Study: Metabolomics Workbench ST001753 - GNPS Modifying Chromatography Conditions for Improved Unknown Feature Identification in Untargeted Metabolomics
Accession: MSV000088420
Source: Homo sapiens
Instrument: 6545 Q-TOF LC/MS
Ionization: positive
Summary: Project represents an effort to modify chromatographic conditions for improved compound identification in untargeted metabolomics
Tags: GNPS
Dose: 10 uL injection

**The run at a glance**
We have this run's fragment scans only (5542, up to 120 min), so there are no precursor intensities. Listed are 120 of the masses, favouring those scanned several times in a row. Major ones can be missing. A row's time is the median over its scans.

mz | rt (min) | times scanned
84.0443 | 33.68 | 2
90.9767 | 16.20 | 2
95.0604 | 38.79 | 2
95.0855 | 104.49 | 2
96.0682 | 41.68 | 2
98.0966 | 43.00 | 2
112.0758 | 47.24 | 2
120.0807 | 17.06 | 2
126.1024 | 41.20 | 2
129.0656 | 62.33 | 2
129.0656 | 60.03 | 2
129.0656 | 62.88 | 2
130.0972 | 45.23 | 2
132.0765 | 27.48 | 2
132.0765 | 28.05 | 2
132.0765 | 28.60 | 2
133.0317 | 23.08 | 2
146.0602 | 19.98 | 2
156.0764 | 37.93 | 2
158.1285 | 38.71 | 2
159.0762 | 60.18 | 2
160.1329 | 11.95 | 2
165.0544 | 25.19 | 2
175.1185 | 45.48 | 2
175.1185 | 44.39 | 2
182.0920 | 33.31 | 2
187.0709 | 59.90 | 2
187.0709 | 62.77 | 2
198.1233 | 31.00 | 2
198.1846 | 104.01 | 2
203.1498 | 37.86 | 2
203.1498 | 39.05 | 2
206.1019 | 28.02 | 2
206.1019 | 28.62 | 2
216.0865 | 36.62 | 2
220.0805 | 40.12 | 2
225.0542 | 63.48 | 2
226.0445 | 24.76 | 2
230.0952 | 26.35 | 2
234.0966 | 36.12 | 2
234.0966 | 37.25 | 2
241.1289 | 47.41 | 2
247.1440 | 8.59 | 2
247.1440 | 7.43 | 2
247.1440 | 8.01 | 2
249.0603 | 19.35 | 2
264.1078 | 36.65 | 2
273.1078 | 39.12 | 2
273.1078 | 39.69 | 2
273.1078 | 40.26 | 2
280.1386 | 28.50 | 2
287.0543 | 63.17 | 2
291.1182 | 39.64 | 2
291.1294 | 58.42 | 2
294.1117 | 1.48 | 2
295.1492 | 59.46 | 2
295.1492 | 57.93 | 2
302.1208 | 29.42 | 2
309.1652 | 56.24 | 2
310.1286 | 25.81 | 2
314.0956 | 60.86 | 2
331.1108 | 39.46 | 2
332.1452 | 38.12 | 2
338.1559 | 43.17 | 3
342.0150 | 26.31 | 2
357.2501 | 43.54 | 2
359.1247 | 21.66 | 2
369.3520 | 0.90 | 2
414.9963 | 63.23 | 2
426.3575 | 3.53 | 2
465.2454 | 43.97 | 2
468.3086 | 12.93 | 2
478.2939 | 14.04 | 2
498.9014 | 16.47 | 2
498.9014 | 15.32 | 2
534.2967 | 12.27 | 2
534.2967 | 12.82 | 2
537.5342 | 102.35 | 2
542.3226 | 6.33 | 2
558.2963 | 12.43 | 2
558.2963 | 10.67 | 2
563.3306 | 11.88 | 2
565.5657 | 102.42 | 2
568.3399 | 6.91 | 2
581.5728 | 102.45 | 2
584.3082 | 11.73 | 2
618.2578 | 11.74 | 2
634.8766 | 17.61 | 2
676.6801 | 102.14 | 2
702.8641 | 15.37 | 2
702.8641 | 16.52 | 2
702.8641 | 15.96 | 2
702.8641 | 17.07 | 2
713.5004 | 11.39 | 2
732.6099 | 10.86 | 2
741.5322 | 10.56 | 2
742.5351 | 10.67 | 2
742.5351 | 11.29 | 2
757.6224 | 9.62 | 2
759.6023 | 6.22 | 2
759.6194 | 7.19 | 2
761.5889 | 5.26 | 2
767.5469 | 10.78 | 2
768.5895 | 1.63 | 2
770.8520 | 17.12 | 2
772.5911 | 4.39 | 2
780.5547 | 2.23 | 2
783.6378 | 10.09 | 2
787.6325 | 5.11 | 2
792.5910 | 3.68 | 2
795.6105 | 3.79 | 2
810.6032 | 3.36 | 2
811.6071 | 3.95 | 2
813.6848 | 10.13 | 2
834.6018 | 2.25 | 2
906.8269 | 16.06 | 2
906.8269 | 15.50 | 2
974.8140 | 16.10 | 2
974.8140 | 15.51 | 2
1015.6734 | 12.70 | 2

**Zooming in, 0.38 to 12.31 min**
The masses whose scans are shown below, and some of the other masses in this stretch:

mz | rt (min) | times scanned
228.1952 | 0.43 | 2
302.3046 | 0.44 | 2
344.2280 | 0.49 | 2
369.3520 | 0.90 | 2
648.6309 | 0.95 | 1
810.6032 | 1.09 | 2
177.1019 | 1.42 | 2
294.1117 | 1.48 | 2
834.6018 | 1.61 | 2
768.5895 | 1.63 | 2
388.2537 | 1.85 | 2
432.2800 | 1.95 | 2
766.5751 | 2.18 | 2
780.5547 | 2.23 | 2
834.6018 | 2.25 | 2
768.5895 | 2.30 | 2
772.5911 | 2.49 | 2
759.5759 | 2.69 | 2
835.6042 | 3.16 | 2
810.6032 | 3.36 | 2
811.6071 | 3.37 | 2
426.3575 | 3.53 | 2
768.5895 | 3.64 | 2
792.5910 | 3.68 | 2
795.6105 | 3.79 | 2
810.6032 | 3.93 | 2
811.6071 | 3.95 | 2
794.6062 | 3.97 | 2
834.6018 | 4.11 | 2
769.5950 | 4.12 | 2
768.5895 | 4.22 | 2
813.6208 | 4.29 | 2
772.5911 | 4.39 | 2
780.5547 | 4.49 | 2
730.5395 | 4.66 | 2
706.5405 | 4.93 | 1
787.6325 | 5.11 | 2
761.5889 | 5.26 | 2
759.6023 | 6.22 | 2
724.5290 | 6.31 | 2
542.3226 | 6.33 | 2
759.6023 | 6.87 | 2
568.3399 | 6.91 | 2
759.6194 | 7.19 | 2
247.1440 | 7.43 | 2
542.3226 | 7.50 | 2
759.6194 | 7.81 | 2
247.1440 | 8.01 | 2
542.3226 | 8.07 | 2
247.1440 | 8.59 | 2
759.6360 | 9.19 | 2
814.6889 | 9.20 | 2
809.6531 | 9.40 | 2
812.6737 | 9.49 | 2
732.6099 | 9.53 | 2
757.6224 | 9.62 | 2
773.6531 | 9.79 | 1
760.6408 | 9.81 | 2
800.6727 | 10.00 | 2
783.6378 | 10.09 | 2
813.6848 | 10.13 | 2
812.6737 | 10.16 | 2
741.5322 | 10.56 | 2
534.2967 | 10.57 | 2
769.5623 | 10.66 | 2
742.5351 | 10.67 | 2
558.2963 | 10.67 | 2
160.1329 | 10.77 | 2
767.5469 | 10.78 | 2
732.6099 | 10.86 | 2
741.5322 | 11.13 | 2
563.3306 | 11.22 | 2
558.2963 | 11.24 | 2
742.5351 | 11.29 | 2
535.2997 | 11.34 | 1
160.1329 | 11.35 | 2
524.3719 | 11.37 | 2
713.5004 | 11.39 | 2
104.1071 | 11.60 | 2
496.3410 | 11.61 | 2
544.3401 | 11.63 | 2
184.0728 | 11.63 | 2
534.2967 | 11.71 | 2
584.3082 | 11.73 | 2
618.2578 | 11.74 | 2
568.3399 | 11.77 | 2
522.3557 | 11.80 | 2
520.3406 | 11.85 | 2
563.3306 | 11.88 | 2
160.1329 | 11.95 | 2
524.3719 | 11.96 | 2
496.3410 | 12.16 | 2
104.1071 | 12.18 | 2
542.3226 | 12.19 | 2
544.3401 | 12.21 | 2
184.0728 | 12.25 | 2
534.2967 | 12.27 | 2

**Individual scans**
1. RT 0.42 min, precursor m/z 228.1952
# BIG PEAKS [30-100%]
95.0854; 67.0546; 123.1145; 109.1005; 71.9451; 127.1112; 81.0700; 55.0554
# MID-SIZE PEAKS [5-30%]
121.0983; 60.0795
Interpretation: The ion is C13H26NO2+. (p = 0.97).
Peaks: 55.0554 C4H7+ | 60.0795 C3H10N+ | 67.0546 C5H7+ | 81.0700 C6H9+ | 95.0854 C7H11+ | 109.1005 C8H13+ | 127.1112 C8H15O+

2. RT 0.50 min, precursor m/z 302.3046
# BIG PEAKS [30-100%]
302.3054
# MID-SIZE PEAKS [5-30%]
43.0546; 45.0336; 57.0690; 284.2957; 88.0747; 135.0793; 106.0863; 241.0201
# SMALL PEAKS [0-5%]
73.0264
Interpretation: The ion is C18H40NO2+. (p = 1.00). Likely class: Fatty Acyls.
Peaks: 43.0546 C3H7+ | 45.0336 C2H5O+ | 57.0690 C4H9+ | 88.0747 C4H10NO+ | 106.0863 C4H12NO2+ | 284.2957 C18H38NO+ (loss of H2O) | 302.3054 precursor

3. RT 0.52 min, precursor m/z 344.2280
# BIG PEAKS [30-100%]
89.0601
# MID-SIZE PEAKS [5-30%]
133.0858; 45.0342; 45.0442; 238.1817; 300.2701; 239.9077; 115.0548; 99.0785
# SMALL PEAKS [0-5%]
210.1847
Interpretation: heptaethylene glycol, OCCOCCOCCOCCOCCOCCOCCO; C14H30O8, [M+NH4]+. No standard was run. (p = 0.94). Likely class: Organooxygen compounds.
Peaks: 45.0342 C2H5O+ | 89.0601 C4H9O2+ from *CCOCCO | 115.0548 C9H7+ | 133.0858 C6H13O3+ from *CCOCCOCCO | 210.1847 C13H24NO+
Candidates for C14H30O8 [M+NH4]+, with the chance of each: heptaethylene glycol, OCCOCCOCCOCCOCCOCCOCCO 0.94 | other 0.06

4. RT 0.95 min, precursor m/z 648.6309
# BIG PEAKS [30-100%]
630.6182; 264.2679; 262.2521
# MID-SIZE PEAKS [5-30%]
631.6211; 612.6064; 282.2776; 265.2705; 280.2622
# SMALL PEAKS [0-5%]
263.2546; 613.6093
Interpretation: Lipid: Cer 42:2;O2 (C42H81NO3, [M+H]+). Sum composition; the individual chains are not resolved.
Peaks: 262.2521 C18H32N+ | 264.2679 C18H34N+ | 280.2622 C18H34NO+ | 282.2776 C18H36NO+ | 612.6064 C42H78NO+ (loss of 2 H2O) | 630.6182 C42H80NO2+ (loss of H2O)

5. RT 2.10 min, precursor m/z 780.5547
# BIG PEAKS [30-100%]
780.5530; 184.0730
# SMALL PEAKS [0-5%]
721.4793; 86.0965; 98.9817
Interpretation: The ion is C42H80NNaO8P+. (p = 0.93) Likely class: Glycerophospholipids. This ion alone may not settle the call.

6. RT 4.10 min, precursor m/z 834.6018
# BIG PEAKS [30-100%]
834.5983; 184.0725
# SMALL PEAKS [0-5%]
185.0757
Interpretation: [M+H]+ of PC 40:6, C48H84NO8P. (p = 0.98).
Peaks: 184.0725 C5H15NO4P+ | 834.5983 precursor

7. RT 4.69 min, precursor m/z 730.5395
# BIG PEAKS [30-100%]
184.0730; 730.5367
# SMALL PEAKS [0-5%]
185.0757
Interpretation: The ion is C40H77NO8P+. (p = 0.99). Likely class: Glycerophospholipids.
Peaks: 184.0730 C5H15NO4P+ | 730.5367 precursor

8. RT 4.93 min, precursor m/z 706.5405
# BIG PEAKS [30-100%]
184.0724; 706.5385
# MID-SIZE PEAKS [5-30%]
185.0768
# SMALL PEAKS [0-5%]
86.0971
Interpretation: Likely formula C38H76NO8P ([M+H]+, ion C38H77NO8P+). (p = 0.97). Likely class: Glycerophospholipids.
Peaks: 184.0724 C5H15NO4P+ | 706.5385 precursor

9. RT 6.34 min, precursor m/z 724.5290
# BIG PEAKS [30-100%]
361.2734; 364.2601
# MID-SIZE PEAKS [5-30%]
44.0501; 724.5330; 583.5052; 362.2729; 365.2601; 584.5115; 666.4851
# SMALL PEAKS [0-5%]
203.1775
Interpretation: Likely formula C41H74NO7P ([M+H]+, ion C41H75NO7P+). (p = 0.94). Likely class: Glycerophospholipids.
Peaks: 44.0501 C2H6N+ | 361.2734 C23H37O3+ | 364.2601 C18H39NO4P+ | 583.5052 C39H67O3+ | 666.4851 C38H69NO6P+ (loss of C3H6O) | 724.5330 precursor

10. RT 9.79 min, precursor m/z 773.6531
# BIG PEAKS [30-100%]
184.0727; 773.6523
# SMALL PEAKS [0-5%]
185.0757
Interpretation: Likely formula C44H89N2O6P ([M+H]+, ion C44H90N2O6P+). (p = 0.84). Likely class: Sphingolipids.
Peaks: 184.0727 C5H15NO4P+ | 773.6523 precursor

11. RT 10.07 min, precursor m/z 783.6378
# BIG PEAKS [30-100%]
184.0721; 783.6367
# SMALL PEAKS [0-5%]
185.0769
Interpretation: [M+H]+ of SM 40:3;O2, C45H87N2O6P (rule-based lipid annotation). Sum composition; the individual chains are not resolved.
Peaks: 184.0721 C5H15NO4P+ | 783.6367 precursor

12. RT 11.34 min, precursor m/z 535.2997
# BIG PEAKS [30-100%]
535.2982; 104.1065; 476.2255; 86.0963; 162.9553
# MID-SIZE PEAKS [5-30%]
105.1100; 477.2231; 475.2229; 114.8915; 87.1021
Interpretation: Mass differences fit C3H9N to 476.2255. Fragments with one fitting formula: 104.1065 C5H14NO+, 86.0963 C5H12N+. Commonly read as 104.1065 (choline), 86.0963 (leucine or isoleucine immonium), though other structures fit.

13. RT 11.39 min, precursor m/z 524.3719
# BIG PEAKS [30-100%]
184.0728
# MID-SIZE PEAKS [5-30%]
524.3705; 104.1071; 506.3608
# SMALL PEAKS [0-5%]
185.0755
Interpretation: Lipid: LPC 18:0 (C26H54NO7P, [M+H]+). The spectrum gives chain length, not branching or attachment site.
Peaks: 104.1071 C5H14NO+ | 184.0728 C5H15NO4P+ | 506.3608 C26H53NO6P+ (loss of H2O) | 524.3705 precursor

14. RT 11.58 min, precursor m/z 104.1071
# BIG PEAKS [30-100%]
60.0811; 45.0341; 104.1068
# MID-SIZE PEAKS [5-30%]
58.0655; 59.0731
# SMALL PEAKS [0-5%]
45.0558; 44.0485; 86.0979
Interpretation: Putatively Choline (C5H14NO, [M]+): C[N+](C)(C)CCO. Belongs to Organic nitrogen compounds > Organonitrogen compounds.
Peaks: 44.0485 C2H6N+ (loss of C3H8O) | 45.0341 C2H5O+ (loss of C3H9N) | 58.0655 C3H8N+ dimethyliminium | 60.0811 C3H10N+ protonated trimethylamine | 104.1068 precursor

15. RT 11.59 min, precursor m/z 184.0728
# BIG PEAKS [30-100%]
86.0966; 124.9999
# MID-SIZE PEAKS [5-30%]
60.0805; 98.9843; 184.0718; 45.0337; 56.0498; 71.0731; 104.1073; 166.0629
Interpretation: The ion is C5H15NO4P+. May be an in-source fragment. (p = 1.00).
Peaks: 45.0337 C2H5O+ | 56.0498 C3H6N+ | 60.0805 C3H10N+ | 86.0966 C5H12N+ (loss of H3PO4) | 98.9843 H4O4P+ (loss of C5H11N) | 104.1073 C5H14NO+ (loss of HPO3) | 124.9999 C2H6O4P+ (loss of C3H9N) | 166.0629 C5H13NO3P+ (loss of H2O) | 184.0718 precursor

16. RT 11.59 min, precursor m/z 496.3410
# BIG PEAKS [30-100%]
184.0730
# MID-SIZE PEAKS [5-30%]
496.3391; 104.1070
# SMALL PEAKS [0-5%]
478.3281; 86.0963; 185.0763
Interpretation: [M+H]+ of LPC 16:0, C24H50NO7P (rule-based lipid annotation). Branching and the place of the chain on the backbone are not determined.
Peaks: 104.1070 C5H14NO+ | 184.0730 C5H15NO4P+ | 478.3281 C24H49NO6P+ (loss of H2O) | 496.3391 precursor

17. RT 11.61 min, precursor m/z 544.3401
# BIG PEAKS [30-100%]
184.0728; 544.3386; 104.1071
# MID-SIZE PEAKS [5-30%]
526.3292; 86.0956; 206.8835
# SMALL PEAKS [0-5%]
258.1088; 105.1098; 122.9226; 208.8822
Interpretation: [M+H]+ of LPC 20:4, C28H50NO7P (rule-based lipid annotation). The chain is known only by its carbons and double bonds.
Peaks: 86.0956 C5H12N+ | 104.1071 C5H14NO+ | 184.0728 C5H15NO4P+ | 258.1088 C8H21NO6P+ | 526.3292 C28H49NO6P+ (loss of H2O) | 544.3386 precursor

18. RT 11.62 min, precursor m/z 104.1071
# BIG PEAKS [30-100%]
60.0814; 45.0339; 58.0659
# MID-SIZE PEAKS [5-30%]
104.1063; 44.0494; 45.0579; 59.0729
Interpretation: Putatively Choline (C5H14NO, [M]+): C[N+](C)(C)CCO. Compound class: Organonitrogen compounds.
Peaks: 44.0494 C2H6N+ (loss of C3H8O) | 45.0339 C2H5O+ (loss of C3H9N) | 58.0659 C3H8N+ dimethyliminium | 60.0814 C3H10N+ protonated trimethylamine | 104.1063 precursor

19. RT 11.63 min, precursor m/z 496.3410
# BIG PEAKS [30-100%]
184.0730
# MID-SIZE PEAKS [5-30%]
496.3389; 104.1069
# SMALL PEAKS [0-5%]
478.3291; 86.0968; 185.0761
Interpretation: Lipid: LPC 16:0 (C24H50NO7P, [M+H]+).
Peaks: 104.1069 C5H14NO+ | 184.0730 C5H15NO4P+ | 478.3291 C24H49NO6P+ (loss of H2O) | 496.3389 precursor

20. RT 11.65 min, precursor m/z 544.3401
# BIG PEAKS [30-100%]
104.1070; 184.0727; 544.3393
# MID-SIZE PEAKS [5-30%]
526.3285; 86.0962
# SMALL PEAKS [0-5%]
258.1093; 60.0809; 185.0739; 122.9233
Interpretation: Lipid: LPC 20:4 (C28H50NO7P, [M+H]+). Double-bond position and branching are not determined.
Peaks: 86.0962 C5H12N+ | 104.1070 C5H14NO+ | 184.0727 C5H15NO4P+ | 526.3285 C28H49NO6P+ (loss of H2O) | 544.3393 precursor

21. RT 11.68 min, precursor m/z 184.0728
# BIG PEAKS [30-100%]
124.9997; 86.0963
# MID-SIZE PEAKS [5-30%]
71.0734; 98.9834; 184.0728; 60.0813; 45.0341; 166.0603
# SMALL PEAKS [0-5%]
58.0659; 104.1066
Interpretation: The ion is C5H15NO4P+. May be an in-source fragment. (p = 1.00).
Peaks: 45.0341 C2H5O+ | 60.0813 C3H10N+ | 86.0963 C5H12N+ (loss of H3PO4) | 98.9834 H4O4P+ (loss of C5H11N) | 124.9997 C2H6O4P+ (loss of C3H9N) | 184.0728 precursor

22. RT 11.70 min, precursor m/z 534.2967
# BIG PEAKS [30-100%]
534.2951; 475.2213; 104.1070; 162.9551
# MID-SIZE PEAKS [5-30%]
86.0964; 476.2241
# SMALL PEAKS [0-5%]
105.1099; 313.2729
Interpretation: The ion is C24H50KNO7P+. (p = 0.98). Likely class: Glycerophospholipids.
Peaks: 86.0964 C5H12N+ | 104.1070 C5H14NO+ | 162.9551 C2H5KO4P+ | 475.2213 C21H41KO7P+ (loss of C3H9N) | 534.2951 precursor

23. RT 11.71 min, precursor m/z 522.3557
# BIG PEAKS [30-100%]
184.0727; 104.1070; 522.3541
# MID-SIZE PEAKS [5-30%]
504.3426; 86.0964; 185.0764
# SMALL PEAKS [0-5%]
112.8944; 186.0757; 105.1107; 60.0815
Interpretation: Fragments are those of a lysophosphatidylcholine. Mass fits LPC 18:1, C26H52NO7P, as [M+H]+. Double-bond position and branching are not determined.
Peaks: 86.0964 C5H12N+ | 104.1070 C5H14NO+ | 184.0727 C5H15NO4P+ | 504.3426 C26H51NO6P+ (loss of H2O) | 522.3541 precursor

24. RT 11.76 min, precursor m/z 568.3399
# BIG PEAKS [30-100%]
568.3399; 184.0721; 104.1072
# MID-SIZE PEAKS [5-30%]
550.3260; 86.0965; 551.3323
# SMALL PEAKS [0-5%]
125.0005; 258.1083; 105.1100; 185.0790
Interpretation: lysophosphatidylcholine; LPC 22:6; C30H50NO7P; [M+H]+. The chain is known only by its carbons and double bonds.
Peaks: 86.0965 C5H12N+ | 104.1072 C5H14NO+ | 125.0005 C2H6O4P+ | 184.0721 C5H15NO4P+ | 258.1083 C8H21NO6P+ | 550.3260 C30H49NO6P+ (loss of H2O) | 568.3399 precursor

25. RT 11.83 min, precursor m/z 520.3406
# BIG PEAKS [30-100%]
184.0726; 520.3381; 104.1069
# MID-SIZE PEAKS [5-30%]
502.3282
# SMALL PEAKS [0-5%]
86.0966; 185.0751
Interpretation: Level 3: LPC 18:2 | C26H50NO7P | [M+H]+. The chain is known only by its carbons and double bonds.
Peaks: 86.0966 C5H12N+ | 104.1069 C5H14NO+ | 184.0726 C5H15NO4P+ | 502.3282 C26H49NO6P+ (loss of H2O) | 520.3381 precursor

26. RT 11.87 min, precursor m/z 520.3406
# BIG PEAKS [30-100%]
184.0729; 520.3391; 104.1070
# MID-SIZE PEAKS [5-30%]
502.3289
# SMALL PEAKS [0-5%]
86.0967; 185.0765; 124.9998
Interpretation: lysophosphatidylcholine; LPC 18:2; C26H50NO7P; [M+H]+. Double-bond position and branching are not determined.
Peaks: 86.0967 C5H12N+ | 104.1070 C5H14NO+ | 184.0729 C5H15NO4P+ | 502.3289 C26H49NO6P+ (loss of H2O) | 520.3391 precursor

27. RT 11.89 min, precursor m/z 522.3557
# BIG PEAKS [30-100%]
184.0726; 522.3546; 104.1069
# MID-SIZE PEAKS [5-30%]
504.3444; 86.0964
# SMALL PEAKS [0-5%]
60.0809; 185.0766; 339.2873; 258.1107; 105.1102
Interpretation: lysophosphatidylcholine; LPC 18:1; C26H52NO7P; [M+H]+. Double-bond position and branching are not determined.
Peaks: 86.0964 C5H12N+ | 104.1069 C5H14NO+ | 184.0726 C5H15NO4P+ | 504.3444 C26H51NO6P+ (loss of H2O) | 522.3546 precursor

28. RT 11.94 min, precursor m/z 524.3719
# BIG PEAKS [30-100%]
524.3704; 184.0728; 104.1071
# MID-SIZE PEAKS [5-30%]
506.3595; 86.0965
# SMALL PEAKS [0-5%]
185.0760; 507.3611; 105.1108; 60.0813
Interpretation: Fragments are those of a lysophosphatidylcholine. Mass fits LPC 18:0, C26H54NO7P, as [M+H]+. The spectrum gives chain length, not branching or attachment site.
Peaks: 86.0965 C5H12N+ | 104.1071 C5H14NO+ | 184.0728 C5H15NO4P+ | 506.3595 C26H53NO6P+ (loss of H2O) | 524.3704 precursor

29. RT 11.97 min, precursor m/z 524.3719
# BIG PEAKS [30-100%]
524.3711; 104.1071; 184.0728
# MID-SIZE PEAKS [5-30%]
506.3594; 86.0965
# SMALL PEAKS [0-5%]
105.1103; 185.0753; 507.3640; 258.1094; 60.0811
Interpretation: Level 3: LPC 18:0 | C26H54NO7P | [M+H]+.
Peaks: 86.0965 C5H12N+ | 104.1071 C5H14NO+ | 184.0728 C5H15NO4P+ | 506.3594 C26H53NO6P+ (loss of H2O) | 524.3711 precursor

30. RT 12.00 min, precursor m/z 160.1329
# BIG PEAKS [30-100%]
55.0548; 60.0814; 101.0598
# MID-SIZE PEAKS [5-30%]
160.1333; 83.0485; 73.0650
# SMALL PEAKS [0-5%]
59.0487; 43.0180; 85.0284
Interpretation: The ion is C8H18NO2+. (p = 1.00).
Peaks: 55.0548 C4H7+ | 59.0487 C3H7O+ | 60.0814 C3H10N+ | 73.0650 C4H9O+ (loss of C4H9NO) | 83.0485 C5H7O+ | 101.0598 C5H9O2+ (loss of C3H9N) | 160.1333 precursor

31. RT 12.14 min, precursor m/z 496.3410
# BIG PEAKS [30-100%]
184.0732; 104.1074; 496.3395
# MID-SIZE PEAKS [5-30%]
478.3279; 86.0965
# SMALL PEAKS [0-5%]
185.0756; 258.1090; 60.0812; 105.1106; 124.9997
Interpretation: LPC 16:0, C24H50NO7P, [M+H]+; lysophosphatidylcholine by its class-specific fragments.
Peaks: 86.0965 C5H12N+ | 104.1074 C5H14NO+ | 184.0732 C5H15NO4P+ | 478.3279 C24H49NO6P+ (loss of H2O) | 496.3395 precursor

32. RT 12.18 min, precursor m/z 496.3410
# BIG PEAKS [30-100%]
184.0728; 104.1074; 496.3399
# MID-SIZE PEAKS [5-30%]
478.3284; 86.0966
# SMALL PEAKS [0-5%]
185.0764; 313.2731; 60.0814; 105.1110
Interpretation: Level 3: LPC 16:0 | C24H50NO7P | [M+H]+. Branching and the place of the chain on the backbone are not determined.
Peaks: 86.0966 C5H12N+ | 104.1074 C5H14NO+ | 184.0728 C5H15NO4P+ | 478.3284 C24H49NO6P+ (loss of H2O) | 496.3399 precursor

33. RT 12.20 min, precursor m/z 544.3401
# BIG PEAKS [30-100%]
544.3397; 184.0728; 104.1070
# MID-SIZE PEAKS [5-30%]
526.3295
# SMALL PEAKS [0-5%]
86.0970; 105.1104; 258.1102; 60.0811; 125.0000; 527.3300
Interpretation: [M+H]+ of LPC 20:4, C28H50NO7P (rule-based lipid annotation).
Peaks: 86.0970 C5H12N+ | 104.1070 C5H14NO+ | 184.0728 C5H15NO4P+ | 526.3295 C28H49NO6P+ (loss of H2O) | 544.3397 precursor

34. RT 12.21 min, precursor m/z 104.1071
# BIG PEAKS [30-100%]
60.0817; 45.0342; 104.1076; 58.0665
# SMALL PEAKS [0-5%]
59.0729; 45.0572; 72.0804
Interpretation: The ion is C5H14NO+. (p = 1.00). Likely class: Organonitrogen compounds. May be an in-source fragment.
Peaks: 45.0342 C2H5O+ (loss of C3H9N) | 60.0817 C3H10N+ (loss of C2H4O) | 104.1076 precursor

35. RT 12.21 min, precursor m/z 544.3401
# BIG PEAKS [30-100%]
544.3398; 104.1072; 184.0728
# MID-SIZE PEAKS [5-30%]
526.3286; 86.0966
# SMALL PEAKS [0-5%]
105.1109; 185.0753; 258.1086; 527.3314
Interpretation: Level 3: LPC 20:4 | C28H50NO7P | [M+H]+. The chain is known only by its carbons and double bonds.
Peaks: 86.0966 C5H12N+ | 104.1072 C5H14NO+ | 184.0728 C5H15NO4P+ | 526.3286 C28H49NO6P+ (loss of H2O) | 544.3398 precursor

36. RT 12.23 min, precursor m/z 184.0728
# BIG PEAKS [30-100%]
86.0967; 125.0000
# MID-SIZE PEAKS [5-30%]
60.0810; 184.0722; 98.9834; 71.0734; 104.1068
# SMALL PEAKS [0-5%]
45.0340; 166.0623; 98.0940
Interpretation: The ion is C5H15NO4P+. May be an in-source fragment. (p = 1.00).
Peaks: 45.0340 C2H5O+ | 60.0810 C3H10N+ | 86.0967 C5H12N+ (loss of H3PO4) | 98.9834 H4O4P+ (loss of C5H11N) | 104.1068 C5H14NO+ (loss of HPO3) | 125.0000 C2H6O4P+ (loss of C3H9N) | 166.0623 C5H13NO3P+ (loss of H2O) | 184.0722 precursor

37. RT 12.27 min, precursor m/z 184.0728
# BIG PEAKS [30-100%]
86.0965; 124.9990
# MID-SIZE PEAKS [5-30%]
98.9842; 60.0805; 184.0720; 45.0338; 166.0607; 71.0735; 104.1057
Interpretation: The ion is C5H15NO4P+. May be an in-source fragment. (p = 1.00).
Peaks: 45.0338 C2H5O+ | 60.0805 C3H10N+ | 86.0965 C5H12N+ (loss of H3PO4) | 98.9842 H4O4P+ (loss of C5H11N) | 104.1057 C5H14NO+ (loss of HPO3) | 124.9990 C2H6O4P+ (loss of C3H9N) | 184.0720 precursor

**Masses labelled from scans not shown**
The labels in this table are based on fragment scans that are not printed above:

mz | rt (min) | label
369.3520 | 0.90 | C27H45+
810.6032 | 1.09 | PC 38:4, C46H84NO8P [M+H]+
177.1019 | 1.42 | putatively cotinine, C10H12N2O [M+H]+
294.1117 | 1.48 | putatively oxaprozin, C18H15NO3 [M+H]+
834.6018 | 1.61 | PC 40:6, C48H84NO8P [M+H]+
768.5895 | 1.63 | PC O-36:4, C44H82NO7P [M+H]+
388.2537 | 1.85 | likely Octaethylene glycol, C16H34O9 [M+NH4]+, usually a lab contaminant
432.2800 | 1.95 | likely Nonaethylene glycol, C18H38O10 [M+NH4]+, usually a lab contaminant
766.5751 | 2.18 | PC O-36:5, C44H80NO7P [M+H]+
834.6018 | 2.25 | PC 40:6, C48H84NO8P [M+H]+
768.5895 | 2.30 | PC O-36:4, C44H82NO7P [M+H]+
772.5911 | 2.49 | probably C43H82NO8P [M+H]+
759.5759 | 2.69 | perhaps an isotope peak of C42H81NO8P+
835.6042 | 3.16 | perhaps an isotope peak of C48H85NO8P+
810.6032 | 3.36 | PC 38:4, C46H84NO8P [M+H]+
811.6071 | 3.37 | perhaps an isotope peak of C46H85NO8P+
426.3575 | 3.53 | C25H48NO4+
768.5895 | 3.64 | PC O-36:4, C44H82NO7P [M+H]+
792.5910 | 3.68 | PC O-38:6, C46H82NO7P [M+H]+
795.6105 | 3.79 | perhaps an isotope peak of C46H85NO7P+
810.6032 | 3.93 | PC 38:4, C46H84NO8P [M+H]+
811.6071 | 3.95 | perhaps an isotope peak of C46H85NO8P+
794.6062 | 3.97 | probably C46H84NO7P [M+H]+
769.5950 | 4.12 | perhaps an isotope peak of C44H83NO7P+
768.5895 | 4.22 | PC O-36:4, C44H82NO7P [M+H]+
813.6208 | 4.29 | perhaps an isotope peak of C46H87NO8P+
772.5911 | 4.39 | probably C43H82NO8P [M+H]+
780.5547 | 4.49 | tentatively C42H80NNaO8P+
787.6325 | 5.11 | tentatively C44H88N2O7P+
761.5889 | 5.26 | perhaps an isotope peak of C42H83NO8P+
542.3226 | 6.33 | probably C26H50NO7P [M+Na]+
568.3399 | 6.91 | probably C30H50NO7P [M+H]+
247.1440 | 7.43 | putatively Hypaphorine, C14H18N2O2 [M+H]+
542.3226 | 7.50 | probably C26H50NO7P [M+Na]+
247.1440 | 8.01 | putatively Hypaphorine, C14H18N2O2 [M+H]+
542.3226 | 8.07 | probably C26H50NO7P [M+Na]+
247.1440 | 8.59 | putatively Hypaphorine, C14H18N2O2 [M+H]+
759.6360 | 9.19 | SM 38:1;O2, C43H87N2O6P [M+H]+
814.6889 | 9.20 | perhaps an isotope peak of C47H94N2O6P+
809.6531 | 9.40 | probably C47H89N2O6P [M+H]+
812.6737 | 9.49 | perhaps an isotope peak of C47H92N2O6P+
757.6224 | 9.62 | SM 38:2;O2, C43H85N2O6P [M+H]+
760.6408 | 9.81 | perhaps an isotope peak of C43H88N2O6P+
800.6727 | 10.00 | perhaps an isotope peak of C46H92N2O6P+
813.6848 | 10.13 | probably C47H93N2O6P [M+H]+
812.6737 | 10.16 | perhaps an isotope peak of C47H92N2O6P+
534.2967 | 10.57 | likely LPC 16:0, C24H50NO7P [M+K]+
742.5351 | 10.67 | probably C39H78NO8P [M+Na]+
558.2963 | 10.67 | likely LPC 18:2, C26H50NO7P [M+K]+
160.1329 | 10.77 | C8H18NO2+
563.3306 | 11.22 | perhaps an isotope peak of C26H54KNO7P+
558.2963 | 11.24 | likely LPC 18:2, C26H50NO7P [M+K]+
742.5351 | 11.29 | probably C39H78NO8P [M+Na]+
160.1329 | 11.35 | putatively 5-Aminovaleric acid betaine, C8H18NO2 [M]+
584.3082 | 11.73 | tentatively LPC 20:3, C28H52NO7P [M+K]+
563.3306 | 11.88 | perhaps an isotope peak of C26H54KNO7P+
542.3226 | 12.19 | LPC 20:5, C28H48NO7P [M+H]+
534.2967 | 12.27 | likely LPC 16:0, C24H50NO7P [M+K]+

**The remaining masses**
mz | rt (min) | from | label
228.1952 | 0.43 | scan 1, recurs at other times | C13H26NO2+ (perhaps background, or a peak's tail)
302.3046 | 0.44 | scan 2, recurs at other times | C18H40NO2+ (perhaps background, or a peak's tail)
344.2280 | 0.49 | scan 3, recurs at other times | heptaethylene glycol, C14H30O8 [M+NH4]+, usually a lab contaminant (perhaps background, or a peak's tail)
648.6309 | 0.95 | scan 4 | Cer 42:2;O2, C42H81NO3 [M+H]+
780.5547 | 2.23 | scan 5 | probably C42H80NNaO8P+
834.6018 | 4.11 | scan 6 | PC 40:6, C48H84NO8P [M+H]+
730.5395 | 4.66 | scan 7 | C40H77NO8P+
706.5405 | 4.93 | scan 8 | probably C38H76NO8P [M+H]+
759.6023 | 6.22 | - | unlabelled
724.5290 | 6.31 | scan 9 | probably C41H74NO7P [M+H]+
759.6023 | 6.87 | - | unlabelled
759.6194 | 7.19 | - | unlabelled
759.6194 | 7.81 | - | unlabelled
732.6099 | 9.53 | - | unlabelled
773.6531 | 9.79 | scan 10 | probably C44H89N2O6P [M+H]+
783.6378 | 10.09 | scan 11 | SM 40:3;O2, C45H87N2O6P [M+H]+
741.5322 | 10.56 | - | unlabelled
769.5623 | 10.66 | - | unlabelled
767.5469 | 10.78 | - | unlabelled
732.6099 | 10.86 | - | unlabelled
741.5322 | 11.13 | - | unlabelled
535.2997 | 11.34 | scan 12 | unlabelled
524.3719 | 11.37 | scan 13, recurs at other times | LPC 18:0, C26H54NO7P [M+H]+ (perhaps background, or a peak's tail)
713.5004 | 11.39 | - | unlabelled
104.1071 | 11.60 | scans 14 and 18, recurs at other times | putatively Choline, C5H14NO [M]+ (perhaps background, or a peak's tail)
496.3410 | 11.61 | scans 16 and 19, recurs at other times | LPC 16:0, C24H50NO7P [M+H]+ (perhaps background, or a peak's tail)
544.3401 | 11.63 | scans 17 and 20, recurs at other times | LPC 20:4, C28H50NO7P [M+H]+ (perhaps background, or a peak's tail)
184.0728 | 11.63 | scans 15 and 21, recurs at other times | C5H15NO4P+ (perhaps background, or a peak's tail)
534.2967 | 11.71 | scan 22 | C24H50KNO7P+
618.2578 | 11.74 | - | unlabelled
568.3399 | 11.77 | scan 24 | LPC 22:6, C30H50NO7P [M+H]+
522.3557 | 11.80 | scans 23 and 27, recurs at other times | LPC 18:1, C26H52NO7P [M+H]+ (perhaps background, or a peak's tail)
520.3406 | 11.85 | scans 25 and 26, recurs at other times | LPC 18:2, C26H50NO7P [M+H]+ (perhaps background, or a peak's tail)
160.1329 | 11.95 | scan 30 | C8H18NO2+
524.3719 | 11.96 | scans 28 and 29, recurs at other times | LPC 18:0, C26H54NO7P [M+H]+ (perhaps background, or a peak's tail)
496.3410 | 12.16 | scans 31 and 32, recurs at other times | LPC 16:0, C24H50NO7P [M+H]+ (perhaps background, or a peak's tail)
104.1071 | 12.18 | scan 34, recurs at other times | C5H14NO+ (perhaps background, or a peak's tail)
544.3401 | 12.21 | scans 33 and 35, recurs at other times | LPC 20:4, C28H50NO7P [M+H]+ (perhaps background, or a peak's tail)
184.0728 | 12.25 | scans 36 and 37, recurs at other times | C5H15NO4P+ (perhaps background, or a peak's tail)